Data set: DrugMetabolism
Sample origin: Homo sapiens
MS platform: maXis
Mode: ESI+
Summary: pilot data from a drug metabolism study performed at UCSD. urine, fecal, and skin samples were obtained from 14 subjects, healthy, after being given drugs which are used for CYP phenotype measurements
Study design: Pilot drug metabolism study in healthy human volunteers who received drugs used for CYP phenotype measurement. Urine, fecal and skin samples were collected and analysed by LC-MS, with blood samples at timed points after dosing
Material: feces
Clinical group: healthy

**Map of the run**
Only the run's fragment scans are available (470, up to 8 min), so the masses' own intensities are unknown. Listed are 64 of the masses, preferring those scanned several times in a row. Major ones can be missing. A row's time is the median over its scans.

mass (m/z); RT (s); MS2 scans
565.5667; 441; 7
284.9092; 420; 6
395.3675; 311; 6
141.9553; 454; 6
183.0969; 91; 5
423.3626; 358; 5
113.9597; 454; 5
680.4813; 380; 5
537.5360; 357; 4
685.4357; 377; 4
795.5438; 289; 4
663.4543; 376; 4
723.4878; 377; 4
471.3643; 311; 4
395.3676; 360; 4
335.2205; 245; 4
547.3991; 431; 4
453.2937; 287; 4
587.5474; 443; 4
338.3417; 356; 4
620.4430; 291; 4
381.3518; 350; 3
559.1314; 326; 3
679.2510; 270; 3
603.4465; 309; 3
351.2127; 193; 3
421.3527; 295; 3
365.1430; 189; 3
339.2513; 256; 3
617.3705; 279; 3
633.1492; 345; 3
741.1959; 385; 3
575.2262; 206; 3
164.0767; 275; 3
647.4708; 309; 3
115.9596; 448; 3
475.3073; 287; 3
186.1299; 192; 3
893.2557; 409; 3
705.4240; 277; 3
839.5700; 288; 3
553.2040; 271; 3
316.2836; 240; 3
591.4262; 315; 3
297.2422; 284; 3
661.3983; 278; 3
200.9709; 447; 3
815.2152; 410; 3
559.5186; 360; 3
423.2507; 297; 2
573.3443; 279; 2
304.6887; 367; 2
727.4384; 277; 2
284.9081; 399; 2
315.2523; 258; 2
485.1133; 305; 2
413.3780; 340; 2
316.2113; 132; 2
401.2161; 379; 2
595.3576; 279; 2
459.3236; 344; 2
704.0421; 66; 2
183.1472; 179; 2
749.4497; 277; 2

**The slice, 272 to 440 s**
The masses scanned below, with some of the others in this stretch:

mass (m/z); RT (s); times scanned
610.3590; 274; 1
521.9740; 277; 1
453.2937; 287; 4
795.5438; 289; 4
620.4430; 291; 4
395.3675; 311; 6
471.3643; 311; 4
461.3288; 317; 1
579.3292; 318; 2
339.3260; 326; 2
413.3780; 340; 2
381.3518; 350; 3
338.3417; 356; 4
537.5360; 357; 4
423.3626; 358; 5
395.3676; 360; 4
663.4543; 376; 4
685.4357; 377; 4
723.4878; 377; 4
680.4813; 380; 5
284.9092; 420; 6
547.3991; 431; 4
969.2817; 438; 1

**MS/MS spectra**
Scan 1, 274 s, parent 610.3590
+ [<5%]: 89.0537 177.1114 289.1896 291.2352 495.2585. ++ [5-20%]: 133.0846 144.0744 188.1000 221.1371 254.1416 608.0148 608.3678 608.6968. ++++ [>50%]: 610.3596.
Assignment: Best ion formula, uncertain: C33H48N5O6+. This ion alone may not settle the call. Estimated probability 0.54.
Peak formulas, by exact mass:
- 144.0744 C5H10N3O2+
- 254.1416 C14H16N5+
- 289.1896 C17H25N2O2+
- 291.2352 C13H31N4O3+
- 610.3596 C33H48N5O6+ (precursor)

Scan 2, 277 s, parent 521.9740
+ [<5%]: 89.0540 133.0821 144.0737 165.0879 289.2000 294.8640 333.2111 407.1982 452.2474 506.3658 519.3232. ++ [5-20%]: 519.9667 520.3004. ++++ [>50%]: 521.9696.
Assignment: Unknown.

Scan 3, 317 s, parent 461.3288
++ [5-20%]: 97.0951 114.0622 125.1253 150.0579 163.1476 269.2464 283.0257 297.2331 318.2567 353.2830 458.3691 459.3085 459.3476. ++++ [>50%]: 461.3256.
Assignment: Best ion formula, uncertain: C28H45O5+. A better scan would help confirm this.

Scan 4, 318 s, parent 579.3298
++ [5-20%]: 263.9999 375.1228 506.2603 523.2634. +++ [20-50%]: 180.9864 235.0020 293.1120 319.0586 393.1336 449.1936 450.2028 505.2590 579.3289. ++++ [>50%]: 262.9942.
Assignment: Likely formula C28H51O10P ([M+H]+, ion C28H52O10P+). This ion alone may not settle the call. Estimated probability 0.78.
Peak formulas, by exact mass:
- 293.1120 C12H22O6P+
- 449.1936 C20H34O9P+
- 505.2590 C24H42O9P+ loss of C4H10O
- 523.2634 C24H44O10P+ loss of C4H8
- 579.3289 C28H52O10P+ (precursor)

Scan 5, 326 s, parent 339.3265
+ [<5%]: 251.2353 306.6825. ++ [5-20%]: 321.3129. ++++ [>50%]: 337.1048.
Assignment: Composition C22H43O2+; not identified further. A better scan would help confirm this. Much of the strong signal is not assigned to this ion.

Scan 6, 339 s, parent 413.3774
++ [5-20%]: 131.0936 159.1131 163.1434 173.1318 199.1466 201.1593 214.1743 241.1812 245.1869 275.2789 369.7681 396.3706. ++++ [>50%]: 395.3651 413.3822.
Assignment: Losses from the precursor: H2O to 395.3651. Formula candidates: C29H49O+ 0.81; C24H49N2O3+ 0.16. If C29H49O+: peaks explained: 395.3651 C29H47+, 245.1869 C17H25O+, 199.1466 C15H19+, 173.1318 C13H17+.

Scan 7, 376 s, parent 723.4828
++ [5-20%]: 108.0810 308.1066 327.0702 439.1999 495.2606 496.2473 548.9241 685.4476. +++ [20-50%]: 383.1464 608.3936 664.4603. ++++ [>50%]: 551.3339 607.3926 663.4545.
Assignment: Losses from the precursor: C2H4O2 to 663.4545. Small ions: 108.0810 C7H10N+.

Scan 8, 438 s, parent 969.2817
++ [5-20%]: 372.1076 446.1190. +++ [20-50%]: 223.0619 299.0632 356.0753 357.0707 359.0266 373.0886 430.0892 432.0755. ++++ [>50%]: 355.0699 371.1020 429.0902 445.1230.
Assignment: Likely siloxane background ion. Estimated probability 0.95.

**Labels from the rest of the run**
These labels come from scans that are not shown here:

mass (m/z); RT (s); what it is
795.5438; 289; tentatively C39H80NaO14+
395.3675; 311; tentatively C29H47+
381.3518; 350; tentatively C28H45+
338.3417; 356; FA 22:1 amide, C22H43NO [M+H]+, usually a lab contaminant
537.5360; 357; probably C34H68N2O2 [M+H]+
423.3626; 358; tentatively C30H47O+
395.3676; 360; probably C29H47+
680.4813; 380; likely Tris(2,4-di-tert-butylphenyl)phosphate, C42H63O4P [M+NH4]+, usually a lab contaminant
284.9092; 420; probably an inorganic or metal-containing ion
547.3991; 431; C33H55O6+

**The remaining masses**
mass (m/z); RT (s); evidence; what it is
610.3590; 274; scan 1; tentatively C33H48N5O6+
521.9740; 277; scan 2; not assigned
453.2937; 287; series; likely an ethoxylated polymer, one of a series with steps of C2H4O
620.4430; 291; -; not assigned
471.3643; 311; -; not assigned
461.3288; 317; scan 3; tentatively C28H45O5+
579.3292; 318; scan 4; probably C28H51O10P [M+H]+
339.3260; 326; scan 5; probably C22H43O2+ (the spectrum may be mixed)
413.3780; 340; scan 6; not assigned
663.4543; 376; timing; probably [M+H]+ of the molecule that gives 680.4813 (likely Tris(2,4-di-tert-butylphenyl)phosphate), usually a lab contaminant
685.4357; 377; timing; probably [M+Na]+ of the molecule that gives 680.4813 (likely Tris(2,4-di-tert-butylphenyl)phosphate), usually a lab contaminant
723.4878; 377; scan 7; not assigned
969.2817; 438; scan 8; probably a siloxane background ion

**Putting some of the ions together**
- At 380 s, 3 masses probably come from one molecule, likely Tris(2,4-di-tert-butylphenyl)phosphate (C42H63O4P), usually a lab contaminant: 680.4813 [M+NH4]+, 663.4543 [M+H]+ and 685.4357 [M+Na]+.